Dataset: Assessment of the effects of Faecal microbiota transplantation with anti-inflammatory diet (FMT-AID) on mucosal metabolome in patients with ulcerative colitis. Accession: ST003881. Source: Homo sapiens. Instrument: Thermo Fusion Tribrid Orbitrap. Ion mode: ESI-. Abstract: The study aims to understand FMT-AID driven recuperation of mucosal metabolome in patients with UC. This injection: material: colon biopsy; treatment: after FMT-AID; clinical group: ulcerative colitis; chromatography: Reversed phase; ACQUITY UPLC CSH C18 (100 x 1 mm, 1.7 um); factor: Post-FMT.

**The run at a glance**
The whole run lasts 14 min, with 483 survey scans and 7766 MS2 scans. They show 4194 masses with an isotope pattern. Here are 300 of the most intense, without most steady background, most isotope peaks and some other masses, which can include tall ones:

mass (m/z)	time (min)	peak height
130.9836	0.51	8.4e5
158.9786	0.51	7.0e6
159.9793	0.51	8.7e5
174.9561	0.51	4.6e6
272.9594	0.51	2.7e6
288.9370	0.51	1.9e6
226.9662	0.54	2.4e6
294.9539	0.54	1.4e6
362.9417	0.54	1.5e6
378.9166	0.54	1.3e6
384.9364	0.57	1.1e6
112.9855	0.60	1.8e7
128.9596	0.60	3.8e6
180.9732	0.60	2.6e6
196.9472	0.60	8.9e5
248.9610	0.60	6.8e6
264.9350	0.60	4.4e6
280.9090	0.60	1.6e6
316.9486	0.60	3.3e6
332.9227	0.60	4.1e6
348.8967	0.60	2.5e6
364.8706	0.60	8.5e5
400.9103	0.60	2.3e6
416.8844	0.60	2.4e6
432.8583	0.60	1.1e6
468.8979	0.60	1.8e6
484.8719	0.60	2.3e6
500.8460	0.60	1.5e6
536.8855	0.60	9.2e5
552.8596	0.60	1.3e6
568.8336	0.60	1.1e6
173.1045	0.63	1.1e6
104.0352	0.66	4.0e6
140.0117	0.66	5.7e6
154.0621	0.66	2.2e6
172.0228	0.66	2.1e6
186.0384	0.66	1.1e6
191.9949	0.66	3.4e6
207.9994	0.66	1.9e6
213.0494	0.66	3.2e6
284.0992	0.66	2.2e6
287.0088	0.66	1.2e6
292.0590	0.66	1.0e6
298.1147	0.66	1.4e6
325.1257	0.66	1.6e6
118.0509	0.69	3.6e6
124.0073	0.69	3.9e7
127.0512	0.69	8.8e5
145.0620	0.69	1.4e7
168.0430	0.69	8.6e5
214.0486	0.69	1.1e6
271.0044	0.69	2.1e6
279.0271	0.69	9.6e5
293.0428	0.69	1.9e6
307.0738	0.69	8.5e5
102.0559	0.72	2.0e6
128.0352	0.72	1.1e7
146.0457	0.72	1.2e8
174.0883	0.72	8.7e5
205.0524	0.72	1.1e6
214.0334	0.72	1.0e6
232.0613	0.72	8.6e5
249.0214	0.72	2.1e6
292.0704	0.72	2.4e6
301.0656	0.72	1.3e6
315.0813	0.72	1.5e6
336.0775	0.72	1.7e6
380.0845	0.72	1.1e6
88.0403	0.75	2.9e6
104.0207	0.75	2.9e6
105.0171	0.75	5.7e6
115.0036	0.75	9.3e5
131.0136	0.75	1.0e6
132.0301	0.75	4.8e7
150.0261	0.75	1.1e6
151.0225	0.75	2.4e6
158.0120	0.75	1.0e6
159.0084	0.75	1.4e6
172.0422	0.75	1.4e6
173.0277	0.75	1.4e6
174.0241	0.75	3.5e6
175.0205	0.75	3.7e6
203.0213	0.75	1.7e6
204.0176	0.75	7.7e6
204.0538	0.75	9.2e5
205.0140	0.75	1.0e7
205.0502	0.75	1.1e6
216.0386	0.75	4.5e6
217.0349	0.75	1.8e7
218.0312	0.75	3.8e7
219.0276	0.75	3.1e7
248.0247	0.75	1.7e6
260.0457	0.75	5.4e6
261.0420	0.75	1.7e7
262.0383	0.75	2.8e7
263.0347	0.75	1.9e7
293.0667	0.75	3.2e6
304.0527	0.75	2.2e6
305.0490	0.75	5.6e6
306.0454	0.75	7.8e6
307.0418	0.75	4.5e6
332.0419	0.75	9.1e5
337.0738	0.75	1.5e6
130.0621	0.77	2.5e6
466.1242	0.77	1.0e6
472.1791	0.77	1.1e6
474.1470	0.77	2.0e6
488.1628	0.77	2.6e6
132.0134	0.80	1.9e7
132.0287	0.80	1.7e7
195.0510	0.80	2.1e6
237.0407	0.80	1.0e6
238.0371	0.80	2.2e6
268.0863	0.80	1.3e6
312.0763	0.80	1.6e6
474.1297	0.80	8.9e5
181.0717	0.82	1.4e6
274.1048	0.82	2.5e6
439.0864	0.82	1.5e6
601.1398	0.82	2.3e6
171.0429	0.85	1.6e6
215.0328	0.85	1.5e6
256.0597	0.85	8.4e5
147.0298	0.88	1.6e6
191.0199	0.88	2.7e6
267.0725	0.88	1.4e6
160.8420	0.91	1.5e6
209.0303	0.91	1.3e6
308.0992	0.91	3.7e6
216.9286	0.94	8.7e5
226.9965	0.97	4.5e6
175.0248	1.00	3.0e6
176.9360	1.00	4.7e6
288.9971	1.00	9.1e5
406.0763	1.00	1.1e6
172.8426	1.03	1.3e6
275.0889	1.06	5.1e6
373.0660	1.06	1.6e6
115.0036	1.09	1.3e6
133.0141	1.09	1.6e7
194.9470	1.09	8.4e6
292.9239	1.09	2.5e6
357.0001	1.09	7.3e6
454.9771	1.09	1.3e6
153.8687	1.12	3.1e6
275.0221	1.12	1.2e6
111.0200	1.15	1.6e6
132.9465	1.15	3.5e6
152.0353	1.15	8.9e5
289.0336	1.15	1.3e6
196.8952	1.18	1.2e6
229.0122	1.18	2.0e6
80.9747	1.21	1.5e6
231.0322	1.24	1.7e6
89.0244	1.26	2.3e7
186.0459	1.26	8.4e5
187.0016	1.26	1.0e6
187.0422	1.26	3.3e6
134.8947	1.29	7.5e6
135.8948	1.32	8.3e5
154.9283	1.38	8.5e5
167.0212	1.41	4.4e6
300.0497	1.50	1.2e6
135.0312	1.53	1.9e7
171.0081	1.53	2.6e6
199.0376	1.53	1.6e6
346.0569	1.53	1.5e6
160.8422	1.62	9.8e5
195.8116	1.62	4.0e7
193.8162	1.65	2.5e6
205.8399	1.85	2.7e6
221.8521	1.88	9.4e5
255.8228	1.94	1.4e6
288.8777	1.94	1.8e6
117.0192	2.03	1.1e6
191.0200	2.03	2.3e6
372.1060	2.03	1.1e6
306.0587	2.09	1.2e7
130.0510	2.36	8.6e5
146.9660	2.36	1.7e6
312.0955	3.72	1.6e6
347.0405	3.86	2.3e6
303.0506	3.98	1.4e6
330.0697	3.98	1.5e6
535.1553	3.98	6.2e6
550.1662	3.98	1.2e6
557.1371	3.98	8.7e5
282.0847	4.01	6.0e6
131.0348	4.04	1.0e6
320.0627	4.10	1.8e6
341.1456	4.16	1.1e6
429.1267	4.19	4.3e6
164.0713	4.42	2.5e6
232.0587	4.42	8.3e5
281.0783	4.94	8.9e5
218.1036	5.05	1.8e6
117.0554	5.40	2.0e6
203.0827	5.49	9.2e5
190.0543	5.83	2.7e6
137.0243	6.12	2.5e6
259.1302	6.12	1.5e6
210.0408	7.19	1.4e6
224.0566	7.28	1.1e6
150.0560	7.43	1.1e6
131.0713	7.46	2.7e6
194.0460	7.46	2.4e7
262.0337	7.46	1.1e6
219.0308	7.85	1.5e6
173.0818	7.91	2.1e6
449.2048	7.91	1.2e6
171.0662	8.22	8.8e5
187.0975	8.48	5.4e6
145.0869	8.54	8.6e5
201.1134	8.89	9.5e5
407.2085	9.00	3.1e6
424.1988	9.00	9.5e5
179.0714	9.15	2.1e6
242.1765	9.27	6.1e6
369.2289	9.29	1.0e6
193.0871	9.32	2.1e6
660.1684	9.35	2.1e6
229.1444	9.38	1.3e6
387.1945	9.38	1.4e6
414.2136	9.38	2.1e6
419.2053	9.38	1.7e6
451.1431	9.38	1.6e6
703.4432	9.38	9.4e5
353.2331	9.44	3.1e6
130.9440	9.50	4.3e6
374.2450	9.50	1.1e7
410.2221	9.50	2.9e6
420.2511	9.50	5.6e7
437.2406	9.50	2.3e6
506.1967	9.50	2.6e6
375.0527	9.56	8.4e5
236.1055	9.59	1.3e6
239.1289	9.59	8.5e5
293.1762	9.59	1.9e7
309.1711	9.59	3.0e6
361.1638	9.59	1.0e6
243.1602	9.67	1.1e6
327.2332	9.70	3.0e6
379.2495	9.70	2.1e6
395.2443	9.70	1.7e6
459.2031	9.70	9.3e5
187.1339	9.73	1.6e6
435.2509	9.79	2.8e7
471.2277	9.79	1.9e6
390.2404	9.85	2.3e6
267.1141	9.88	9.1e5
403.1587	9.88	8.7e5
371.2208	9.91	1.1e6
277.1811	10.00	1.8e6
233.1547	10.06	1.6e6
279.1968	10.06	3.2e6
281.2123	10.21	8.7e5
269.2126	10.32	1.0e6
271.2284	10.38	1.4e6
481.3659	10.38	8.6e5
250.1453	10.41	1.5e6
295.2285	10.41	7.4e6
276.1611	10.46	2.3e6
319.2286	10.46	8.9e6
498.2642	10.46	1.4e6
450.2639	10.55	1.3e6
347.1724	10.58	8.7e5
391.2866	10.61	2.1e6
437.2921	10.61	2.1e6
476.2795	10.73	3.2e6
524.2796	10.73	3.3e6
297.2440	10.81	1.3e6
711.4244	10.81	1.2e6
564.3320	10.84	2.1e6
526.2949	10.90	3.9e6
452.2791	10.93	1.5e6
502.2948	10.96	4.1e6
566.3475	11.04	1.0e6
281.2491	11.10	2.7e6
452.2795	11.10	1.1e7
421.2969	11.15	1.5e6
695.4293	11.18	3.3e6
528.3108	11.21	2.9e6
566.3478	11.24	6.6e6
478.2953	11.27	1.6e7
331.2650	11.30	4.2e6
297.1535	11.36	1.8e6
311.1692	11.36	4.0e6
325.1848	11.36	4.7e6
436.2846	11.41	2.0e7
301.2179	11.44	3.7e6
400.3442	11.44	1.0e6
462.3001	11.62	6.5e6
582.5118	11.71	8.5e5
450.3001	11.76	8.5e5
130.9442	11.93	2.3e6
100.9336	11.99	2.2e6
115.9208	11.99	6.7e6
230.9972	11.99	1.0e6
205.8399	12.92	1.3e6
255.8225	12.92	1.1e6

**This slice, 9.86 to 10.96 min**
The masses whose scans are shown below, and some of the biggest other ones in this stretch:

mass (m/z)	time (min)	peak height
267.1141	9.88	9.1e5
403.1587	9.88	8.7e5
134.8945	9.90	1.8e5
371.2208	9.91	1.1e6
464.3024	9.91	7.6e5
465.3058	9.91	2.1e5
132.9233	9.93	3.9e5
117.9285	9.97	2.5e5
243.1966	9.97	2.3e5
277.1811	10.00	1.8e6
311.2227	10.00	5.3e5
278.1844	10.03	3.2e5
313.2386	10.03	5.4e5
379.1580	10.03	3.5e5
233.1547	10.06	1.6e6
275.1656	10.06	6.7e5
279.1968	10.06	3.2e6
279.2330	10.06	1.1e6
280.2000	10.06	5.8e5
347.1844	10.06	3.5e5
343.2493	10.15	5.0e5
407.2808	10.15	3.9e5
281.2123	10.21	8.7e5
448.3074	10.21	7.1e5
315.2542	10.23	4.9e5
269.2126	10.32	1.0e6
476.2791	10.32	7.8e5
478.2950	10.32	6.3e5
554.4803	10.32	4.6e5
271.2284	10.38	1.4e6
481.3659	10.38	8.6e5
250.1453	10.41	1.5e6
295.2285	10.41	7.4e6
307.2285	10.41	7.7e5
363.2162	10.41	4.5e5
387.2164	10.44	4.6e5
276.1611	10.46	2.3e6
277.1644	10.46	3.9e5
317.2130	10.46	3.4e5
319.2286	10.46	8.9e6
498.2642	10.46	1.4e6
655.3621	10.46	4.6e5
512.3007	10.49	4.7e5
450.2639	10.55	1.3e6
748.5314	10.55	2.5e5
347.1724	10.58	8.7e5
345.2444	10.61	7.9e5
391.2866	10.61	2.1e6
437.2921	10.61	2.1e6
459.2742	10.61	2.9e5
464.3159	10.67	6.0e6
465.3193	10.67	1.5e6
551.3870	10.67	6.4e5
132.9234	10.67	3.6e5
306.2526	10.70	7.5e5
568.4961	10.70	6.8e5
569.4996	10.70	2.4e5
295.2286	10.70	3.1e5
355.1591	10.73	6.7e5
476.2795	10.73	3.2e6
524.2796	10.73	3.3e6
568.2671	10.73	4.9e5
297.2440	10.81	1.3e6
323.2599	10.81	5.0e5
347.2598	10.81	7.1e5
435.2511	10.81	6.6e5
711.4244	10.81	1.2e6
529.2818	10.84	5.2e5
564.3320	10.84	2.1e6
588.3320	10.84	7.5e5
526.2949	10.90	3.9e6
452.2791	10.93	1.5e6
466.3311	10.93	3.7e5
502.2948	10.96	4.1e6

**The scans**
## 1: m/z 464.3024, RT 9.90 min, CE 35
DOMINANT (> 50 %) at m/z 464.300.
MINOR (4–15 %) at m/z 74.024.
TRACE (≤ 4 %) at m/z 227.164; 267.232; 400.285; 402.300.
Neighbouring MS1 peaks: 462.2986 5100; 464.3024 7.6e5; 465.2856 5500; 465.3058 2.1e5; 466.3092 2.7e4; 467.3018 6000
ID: Ion C26H42NO6-, likely [M-H]- of C26H43NO6; structure open. Class: Steroids and steroid derivatives.
Candidates for C26H43NO6 [M-H]-, with the chance of each:
- glycohyocholic acid, CC(CCC(=O)NCC(=O)O)C1CCC2C3C(O)C(O)C4CC(O)CCC4(C)C3CCC12C: 0.16
- glycocholic acid, CC(CCC(=O)NCC(=O)O)C1CCC2C3C(O)CC4CC(O)CCC4(C)C3CC(O)C12C: 0.15
- CC(CCC(=O)NCC(=O)O)C1CCC2C3(O)CCC4CC(O)CCC4(C)C3CC(O)C12C: 0.03
- none of these: 0.66
Peaks:
- 74.024: C2H4NO2-
- 227.164: C13H23O3-
- 267.232: C17H31O2-
- 400.285: C25H38NO3-
- 402.300: C25H40NO3-
- 464.300: C26H42NO6- precursor

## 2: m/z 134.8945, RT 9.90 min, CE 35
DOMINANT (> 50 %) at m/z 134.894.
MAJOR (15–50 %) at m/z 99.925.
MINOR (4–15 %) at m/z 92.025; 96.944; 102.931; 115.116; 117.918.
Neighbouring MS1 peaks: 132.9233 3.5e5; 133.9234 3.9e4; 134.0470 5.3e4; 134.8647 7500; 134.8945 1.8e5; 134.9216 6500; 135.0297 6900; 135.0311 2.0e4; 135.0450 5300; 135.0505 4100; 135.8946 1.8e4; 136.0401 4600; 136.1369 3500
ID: Reads as inorganic or metal-containing ion.

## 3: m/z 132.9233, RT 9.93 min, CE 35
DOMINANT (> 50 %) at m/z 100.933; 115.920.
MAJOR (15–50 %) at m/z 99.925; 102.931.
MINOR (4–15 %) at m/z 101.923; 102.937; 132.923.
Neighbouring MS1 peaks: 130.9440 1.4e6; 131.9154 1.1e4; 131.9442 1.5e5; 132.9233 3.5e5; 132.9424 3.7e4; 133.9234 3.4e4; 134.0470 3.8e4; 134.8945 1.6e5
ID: Reads as inorganic or metal-containing ion.

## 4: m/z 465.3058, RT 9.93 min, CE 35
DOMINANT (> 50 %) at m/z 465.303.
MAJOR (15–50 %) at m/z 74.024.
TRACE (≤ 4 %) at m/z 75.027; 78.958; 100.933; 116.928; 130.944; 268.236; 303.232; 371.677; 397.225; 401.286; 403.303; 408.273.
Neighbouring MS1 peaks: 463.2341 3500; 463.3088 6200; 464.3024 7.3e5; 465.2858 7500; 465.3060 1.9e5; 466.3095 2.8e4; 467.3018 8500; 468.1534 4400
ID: [M-H]- of C26H43NO6; probably glycocholic acid, CC(CCC(=O)NCC(=O)O)C1CCC2C3C(O)CC4CC(O)CCC4(C)C3CC(O)C12C or a near isomer. Class: Steroids and steroid derivatives. What was isolated is the M+1 isotope of that ion.

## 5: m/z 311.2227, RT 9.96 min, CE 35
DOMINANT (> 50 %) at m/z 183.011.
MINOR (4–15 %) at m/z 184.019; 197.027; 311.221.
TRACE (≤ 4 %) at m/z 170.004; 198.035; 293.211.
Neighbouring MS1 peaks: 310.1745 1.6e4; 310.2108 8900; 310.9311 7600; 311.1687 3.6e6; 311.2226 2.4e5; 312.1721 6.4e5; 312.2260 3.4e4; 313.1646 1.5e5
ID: Composition C18H31O4-; not identified further. The spectrum may be mixed.

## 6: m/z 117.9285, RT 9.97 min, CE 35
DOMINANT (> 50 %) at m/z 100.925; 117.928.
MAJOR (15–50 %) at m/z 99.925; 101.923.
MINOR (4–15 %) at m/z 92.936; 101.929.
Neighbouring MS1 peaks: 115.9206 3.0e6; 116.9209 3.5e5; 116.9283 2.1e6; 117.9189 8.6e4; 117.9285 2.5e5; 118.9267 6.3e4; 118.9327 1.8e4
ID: Reads as inorganic or metal-containing ion. This scan alone may not settle the call.

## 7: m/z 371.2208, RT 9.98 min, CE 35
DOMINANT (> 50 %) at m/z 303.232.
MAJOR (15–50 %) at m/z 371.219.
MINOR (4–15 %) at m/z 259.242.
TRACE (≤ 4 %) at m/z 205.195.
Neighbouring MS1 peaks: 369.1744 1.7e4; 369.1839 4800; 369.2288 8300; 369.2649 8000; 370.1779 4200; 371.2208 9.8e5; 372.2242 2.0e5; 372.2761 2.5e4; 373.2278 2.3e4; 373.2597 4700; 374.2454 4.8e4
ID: Probably FA 20:4, C20H32O2, as [M-H+HCOONa]-. This ion alone may not settle the call.
Peaks:
- 259.242: C19H31-
- 303.232: C20H31O2-
- 371.219: C21H32NaO4- precursor

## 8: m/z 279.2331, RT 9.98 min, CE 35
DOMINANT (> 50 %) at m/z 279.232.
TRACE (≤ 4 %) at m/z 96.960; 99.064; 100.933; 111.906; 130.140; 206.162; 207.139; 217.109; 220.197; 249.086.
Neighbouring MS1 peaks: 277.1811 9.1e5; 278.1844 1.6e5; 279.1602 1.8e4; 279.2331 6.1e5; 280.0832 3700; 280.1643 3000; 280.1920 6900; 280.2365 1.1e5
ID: Tentative composition C18H31O2-. Possibly formed in the source.

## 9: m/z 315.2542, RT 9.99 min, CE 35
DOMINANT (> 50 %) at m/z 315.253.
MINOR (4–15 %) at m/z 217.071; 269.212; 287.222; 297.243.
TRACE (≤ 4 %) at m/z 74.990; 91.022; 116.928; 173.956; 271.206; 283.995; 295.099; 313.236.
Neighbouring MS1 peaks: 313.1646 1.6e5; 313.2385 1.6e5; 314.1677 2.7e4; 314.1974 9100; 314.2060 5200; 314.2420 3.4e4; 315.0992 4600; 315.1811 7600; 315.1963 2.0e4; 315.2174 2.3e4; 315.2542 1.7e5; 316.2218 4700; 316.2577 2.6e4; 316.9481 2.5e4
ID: Ion C18H35O4-, likely [M-H]- of C18H36O4; structure open.

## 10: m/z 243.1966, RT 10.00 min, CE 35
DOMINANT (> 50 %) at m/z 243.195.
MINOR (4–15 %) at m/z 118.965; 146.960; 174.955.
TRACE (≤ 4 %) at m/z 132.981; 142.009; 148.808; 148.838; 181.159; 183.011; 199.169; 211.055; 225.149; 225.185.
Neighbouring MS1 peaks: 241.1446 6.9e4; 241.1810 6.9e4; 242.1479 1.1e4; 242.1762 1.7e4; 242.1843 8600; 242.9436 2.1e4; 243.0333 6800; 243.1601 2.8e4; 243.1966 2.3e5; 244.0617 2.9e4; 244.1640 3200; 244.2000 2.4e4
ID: Tentative composition C14H27O3-.

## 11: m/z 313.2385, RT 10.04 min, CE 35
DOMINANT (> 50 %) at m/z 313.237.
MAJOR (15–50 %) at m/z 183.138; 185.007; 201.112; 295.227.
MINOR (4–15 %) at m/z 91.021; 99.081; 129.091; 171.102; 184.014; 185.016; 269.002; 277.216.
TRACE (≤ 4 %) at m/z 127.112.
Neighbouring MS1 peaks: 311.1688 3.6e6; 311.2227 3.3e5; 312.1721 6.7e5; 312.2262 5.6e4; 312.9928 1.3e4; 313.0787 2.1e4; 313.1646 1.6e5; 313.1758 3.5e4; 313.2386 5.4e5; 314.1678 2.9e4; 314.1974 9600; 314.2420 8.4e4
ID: Ion C18H33O4-, likely [M-H]- of C18H34O4; structure open.
Candidates for C18H34O4 [M-H]-, with the chance of each:
- 9-hydroxy-9-(5-pentyloxolan-2-yl)nonanoic acid, CCCCCC1CCC(C(O)CCCCCCCC(=O)O)O1: 0.21
- CCCCCC(O)C1CCC(CCCCCCCC(=O)O)O1 (in silico): 0.03
- none of these: 0.76
Peaks:
- 99.081: C6H11O-
- 127.112: C8H15O-
- 129.091: C7H13O2-
- 171.102: C9H15O3-
- 183.138: C11H19O2-
- 201.112: C10H17O4-
- 277.216: C18H29O2-
- 295.227: C18H31O3-
- 313.237: C18H33O4- precursor

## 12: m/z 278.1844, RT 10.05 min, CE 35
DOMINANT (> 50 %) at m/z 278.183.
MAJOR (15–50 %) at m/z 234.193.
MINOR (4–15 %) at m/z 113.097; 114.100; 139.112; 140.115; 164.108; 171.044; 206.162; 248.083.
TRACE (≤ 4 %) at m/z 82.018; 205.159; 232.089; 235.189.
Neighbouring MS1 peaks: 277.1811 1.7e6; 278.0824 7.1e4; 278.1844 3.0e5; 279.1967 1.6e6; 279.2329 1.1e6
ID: Composition C17H25O3-; not identified further. What was isolated is the M+1 isotope of that ion.

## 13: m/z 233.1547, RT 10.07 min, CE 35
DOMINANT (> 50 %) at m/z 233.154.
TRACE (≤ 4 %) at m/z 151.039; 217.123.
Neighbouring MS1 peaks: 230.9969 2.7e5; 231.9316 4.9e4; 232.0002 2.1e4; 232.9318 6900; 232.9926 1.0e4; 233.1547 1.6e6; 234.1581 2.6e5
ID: Tentative composition C15H21O2-.

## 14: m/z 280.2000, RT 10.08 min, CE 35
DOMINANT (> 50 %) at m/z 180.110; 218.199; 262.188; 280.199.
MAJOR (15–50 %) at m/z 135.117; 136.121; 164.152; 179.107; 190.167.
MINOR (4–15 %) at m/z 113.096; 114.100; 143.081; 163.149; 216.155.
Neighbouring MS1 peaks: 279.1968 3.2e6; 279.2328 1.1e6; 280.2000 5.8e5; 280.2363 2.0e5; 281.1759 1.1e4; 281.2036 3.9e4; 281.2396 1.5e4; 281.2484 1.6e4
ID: Tentative composition C17H27O3-. What was isolated is the M+1 isotope of that ion.

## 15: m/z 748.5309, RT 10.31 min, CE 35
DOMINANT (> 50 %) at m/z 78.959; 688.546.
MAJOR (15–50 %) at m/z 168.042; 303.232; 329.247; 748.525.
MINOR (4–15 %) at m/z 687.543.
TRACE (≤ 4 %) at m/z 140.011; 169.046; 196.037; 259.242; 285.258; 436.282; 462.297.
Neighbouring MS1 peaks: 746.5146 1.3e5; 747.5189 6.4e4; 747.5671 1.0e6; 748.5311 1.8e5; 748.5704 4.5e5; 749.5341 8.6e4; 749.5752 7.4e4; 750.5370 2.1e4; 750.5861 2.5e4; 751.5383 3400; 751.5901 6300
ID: Composition C43H75NO7P-; not identified further. Class: Glycerophospholipids. The spectrum may be mixed.
Peaks:
- 78.959: O3P-
- 168.042: C4H11NO4P-
- 303.232: C20H31O2-
- 329.247: C22H33O2-
- 748.525: C43H75NO7P- precursor

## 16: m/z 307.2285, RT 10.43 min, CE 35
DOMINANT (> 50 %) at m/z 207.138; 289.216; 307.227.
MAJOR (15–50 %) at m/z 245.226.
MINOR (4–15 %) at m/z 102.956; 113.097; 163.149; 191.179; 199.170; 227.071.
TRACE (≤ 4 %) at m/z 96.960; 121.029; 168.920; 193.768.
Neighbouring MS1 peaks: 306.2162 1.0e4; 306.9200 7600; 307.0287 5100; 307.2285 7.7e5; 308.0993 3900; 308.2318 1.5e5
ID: A weak lead: FA 19:3;O, C19H32O3, [M-H]-.
Peaks:
- 113.097: C7H13O-
- 163.149: C12H19-
- 191.179: C14H23-
- 199.170: C12H23O2-
- 207.138: C13H19O2-
- 245.226: C18H29-
- 289.216: C19H29O2-
- 307.227: C19H31O3- precursor

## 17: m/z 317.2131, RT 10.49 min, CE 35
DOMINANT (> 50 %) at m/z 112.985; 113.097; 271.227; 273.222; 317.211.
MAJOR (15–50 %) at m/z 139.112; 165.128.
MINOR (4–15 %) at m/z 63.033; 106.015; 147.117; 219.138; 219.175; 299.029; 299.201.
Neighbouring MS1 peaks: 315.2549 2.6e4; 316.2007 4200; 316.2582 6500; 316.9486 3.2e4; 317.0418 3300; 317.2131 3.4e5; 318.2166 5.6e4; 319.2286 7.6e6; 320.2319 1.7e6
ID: Tentative composition C20H29O3-.
Peaks:
- 113.097: C7H13O-
- 139.112: C9H15O-
- 147.117: C11H15-
- 165.128: C11H17O-
- 219.138: C14H19O2-
- 219.175: C15H23O-
- 273.222: C19H29O-
- 299.201: C20H27O2-
- 317.211: C20H29O3- precursor

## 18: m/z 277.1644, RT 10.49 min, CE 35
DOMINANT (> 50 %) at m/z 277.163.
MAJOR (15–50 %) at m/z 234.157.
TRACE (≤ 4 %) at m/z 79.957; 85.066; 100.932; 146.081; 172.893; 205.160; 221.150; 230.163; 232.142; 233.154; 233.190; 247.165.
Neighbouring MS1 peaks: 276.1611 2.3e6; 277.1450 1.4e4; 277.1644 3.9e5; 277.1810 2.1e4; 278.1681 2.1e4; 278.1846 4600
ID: Composition C16H22NO3-; not identified further. What was isolated is the M+1 isotope of that ion.

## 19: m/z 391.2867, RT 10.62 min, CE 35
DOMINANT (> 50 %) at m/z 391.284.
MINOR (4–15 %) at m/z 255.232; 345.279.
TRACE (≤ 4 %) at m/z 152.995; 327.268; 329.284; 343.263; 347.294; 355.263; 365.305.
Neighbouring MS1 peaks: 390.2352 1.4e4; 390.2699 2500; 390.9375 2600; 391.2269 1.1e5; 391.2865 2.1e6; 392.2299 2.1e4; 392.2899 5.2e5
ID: Composition C24H39O4-; not identified further. Class: Steroids and steroid derivatives.
Peaks:
- 255.232: C16H31O2-
- 327.268: C23H35O-
- 329.284: C23H37O-
- 343.263: C23H35O2-
- 345.279: C23H37O2-
- 347.294: C23H39O2-
- 355.263: C24H35O2-
- 391.284: C24H39O4- precursor

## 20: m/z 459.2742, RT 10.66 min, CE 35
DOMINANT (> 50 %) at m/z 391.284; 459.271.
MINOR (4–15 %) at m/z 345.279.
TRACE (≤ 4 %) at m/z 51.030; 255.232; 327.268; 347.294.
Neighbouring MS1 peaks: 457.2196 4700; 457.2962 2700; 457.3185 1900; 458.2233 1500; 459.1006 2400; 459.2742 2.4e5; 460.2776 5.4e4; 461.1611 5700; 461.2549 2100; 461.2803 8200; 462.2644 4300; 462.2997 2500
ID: Elutes with scan 19, and together they fit one molecule, C24H40O4, as [M-H]- there and [M-H+HCOONa]- here. That would make the ion C25H40NaO6-.
Peaks:
- 345.279: C23H37O2-
- 391.284: C24H39O4-
- 459.271: C25H40NaO6- precursor

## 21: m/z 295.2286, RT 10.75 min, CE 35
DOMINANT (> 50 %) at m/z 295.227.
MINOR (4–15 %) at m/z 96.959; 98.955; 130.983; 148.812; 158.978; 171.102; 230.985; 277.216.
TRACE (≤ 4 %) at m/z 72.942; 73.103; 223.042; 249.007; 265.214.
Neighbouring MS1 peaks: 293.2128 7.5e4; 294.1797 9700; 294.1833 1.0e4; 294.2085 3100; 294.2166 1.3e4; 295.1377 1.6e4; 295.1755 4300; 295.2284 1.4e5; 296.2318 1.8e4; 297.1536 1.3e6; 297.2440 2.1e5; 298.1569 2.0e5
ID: Composition C18H31O3-; not identified further. This scan alone may not settle the call.

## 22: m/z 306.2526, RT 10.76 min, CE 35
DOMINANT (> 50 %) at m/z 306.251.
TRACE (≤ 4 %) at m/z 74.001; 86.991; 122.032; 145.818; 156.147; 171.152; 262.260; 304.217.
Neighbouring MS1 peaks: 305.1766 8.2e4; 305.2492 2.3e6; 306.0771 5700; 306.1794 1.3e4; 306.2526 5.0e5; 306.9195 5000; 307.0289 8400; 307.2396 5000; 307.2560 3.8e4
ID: Composition C20H33O2-; not identified further. What was isolated is the M+1 isotope of that ion.

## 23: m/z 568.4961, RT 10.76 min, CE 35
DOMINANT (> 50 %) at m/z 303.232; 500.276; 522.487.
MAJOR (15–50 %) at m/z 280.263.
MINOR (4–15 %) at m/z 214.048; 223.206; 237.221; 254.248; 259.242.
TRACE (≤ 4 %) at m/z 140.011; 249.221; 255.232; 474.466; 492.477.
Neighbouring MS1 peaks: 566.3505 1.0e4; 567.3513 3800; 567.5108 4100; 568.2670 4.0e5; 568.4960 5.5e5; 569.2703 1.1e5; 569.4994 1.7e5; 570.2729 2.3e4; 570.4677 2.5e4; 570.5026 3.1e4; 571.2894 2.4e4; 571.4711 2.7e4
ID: Ion C34H66NO5-, likely [M+HCOO]- of C33H65NO3; structure open.
Peaks:
- 223.206: C15H27O-
- 237.221: C16H29O-
- 254.248: C16H32NO-
- 259.242: C19H31-
- 280.263: C18H34NO-
- 303.232: C20H31O2-
- 522.487: C33H64NO3-

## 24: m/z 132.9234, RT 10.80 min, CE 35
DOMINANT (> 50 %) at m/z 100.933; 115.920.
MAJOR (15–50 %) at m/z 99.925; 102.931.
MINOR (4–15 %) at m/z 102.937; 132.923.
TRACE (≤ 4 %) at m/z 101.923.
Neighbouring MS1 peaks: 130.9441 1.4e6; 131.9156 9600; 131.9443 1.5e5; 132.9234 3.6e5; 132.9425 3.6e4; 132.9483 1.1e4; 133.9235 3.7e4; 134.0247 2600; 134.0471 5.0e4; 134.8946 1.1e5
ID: Reads as inorganic or metal-containing ion.

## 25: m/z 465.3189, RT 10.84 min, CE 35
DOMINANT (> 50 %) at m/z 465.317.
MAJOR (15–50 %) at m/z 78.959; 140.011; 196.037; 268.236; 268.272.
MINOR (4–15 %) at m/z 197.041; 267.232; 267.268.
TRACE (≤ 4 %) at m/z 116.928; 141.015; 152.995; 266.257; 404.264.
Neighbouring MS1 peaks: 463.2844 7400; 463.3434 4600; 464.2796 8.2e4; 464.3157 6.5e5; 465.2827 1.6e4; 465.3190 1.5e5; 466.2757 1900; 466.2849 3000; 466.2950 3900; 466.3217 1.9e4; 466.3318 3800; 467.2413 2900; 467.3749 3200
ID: A weak lead: LPE O-18:1, C23H48NO6P, [M-H]-. What was isolated is the M+1 isotope of that ion.

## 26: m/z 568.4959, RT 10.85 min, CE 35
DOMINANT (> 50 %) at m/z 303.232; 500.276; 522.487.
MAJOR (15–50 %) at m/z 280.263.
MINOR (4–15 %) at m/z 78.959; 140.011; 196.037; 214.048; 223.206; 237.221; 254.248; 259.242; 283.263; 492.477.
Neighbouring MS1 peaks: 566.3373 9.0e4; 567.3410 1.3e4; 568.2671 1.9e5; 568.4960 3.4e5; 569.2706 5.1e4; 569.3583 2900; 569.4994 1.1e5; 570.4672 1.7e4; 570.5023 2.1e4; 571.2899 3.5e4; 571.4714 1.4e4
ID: Composition C34H66NO5-; not identified further.
Peaks:
- 223.206: C15H27O-
- 237.221: C16H29O-
- 254.248: C16H32NO-
- 259.242: C19H31-
- 280.263: C18H34NO-
- 283.263: C18H35O2-
- 303.232: C20H31O2-
- 492.477: C32H62NO2-
- 522.487: C33H64NO3-

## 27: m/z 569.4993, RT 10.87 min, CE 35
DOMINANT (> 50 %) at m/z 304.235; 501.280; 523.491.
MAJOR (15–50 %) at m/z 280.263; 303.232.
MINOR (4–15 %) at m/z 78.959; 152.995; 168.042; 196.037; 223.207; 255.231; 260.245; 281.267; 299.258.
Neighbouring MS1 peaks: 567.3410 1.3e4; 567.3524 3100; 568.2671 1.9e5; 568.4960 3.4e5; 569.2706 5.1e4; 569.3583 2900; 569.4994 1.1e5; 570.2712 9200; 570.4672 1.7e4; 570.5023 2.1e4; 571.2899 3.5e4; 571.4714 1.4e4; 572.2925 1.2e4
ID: Composition C34H66NO5-; not identified further. What was isolated is the M+1 isotope of that ion.

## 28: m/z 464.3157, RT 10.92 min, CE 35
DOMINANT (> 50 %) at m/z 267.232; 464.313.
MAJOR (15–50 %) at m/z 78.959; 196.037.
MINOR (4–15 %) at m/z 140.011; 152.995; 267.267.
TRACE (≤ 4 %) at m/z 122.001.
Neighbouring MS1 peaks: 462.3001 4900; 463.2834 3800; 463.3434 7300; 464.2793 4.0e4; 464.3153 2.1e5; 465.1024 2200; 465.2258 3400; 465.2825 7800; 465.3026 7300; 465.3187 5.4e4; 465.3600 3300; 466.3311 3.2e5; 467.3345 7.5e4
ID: Ion C23H47NO6P-, likely [M-H]- of C23H48NO6P; structure open. Class: Glycerophospholipids.
Peaks:
- 78.959: O3P-
- 122.001: C2H5NO3P-
- 140.011: C2H7NO4P-
- 152.995: C3H6O5P-
- 196.037: C5H11NO5P-
- 267.232: C17H31O2-
- 267.267: C18H35O-
- 464.313: C23H47NO6P- precursor

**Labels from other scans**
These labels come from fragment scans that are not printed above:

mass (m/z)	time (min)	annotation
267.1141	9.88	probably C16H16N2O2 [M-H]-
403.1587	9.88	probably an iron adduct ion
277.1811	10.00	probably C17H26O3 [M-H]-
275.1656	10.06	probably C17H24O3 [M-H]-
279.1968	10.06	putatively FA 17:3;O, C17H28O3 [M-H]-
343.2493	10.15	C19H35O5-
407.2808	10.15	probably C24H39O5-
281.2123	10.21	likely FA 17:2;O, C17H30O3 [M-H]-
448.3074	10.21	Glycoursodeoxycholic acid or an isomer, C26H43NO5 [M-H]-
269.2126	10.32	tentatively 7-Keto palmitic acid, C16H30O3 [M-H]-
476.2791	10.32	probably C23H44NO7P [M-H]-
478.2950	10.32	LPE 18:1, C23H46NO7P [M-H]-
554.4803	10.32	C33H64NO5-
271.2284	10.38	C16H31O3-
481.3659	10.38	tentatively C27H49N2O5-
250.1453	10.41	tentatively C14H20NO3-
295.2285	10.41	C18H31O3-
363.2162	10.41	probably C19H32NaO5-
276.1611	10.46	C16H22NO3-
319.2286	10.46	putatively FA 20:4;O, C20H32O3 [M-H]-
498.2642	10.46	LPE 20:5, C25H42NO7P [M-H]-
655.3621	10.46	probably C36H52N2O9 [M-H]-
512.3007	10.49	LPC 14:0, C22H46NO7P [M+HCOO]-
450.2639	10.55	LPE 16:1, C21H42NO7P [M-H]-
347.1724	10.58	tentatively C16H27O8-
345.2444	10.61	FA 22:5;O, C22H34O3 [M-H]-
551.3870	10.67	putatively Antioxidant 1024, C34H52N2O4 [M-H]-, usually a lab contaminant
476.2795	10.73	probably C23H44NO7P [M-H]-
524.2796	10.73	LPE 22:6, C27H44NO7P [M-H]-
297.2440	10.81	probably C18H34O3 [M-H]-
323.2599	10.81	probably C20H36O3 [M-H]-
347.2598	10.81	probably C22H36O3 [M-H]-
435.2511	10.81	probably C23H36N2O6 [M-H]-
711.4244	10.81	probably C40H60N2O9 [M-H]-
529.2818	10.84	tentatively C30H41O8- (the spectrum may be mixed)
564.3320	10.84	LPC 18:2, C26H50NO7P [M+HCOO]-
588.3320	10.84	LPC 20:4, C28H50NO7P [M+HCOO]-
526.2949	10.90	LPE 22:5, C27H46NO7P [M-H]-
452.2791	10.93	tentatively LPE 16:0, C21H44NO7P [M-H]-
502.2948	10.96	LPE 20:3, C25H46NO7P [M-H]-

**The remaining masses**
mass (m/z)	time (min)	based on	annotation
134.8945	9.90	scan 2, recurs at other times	probably an inorganic or metal-containing ion (perhaps background, or a peak's tail)
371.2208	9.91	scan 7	likely FA 20:4, C20H32O2 [M-H+HCOONa]-
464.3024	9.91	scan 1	probably C26H43NO6 [M-H]-
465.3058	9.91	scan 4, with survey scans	probably an isotope peak of 464.3024
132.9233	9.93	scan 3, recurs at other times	probably an inorganic or metal-containing ion (perhaps background, or a peak's tail)
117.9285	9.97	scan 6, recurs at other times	probably an inorganic or metal-containing ion (perhaps background, or a peak's tail)
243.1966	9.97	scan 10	tentatively C14H27O3-
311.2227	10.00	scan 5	probably C18H31O4- (the spectrum may be mixed)
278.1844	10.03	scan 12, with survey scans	probably an isotope peak of 277.1811
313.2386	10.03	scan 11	probably C18H34O4 [M-H]-
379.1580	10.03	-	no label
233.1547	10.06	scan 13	tentatively C15H21O2-
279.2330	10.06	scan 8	tentatively C18H31O2-
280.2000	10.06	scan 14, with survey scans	probably an isotope peak of 279.1968
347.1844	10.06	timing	probably [M-H+HCOONa]- of the molecule that gives 279.1968 (putatively FA 17:3;O)
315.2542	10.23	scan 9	probably C18H36O4 [M-H]-
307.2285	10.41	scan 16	tentatively FA 19:3;O, C19H32O3 [M-H]-
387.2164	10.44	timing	probably [M-H+HCOONa]- of the molecule that gives 319.2286 (putatively FA 20:4;O)
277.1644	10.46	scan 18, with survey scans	probably an isotope peak of 276.1611
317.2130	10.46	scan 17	tentatively C20H29O3-
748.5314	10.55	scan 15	C43H75NO7P- (the spectrum may be mixed)
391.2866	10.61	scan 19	C24H39O4-, which with 437.2921 and 459.2742 fits [M-H]- of C24H40O4
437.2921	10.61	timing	probably [M+HCOO]- of the molecule that gives 391.2866 (C24H40O4)
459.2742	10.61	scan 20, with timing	probably [M-H+HCOONa]- of the molecule that gives 391.2866 (C24H40O4)
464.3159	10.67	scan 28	probably C23H48NO6P [M-H]-
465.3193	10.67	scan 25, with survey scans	probably an isotope peak of 464.3159
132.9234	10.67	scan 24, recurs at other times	probably an inorganic or metal-containing ion (perhaps background, or a peak's tail)
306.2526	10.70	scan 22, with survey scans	probably an isotope peak of 305.2493
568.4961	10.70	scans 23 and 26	probably C33H65NO3 [M+HCOO]-
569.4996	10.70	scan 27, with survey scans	probably an isotope peak of 568.4961
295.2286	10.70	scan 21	probably C18H31O3-
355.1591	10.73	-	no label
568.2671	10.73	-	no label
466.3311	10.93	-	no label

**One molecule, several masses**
- At 10.06 min, 2 masses probably come from one molecule, putatively FA 17:3;O (C17H28O3): 279.1968 [M-H]- and 347.1844 [M-H+HCOONa]-.
- At 10.46 min, 2 masses probably come from one molecule, putatively FA 20:4;O (C20H32O3): 319.2286 [M-H]- and 387.2164 [M-H+HCOONa]-.
- At 10.61 min, 3 masses probably come from one molecule, C24H40O4: 391.2866 [M-H]-, 437.2921 [M+HCOO]- and 459.2742 [M-H+HCOONa]-.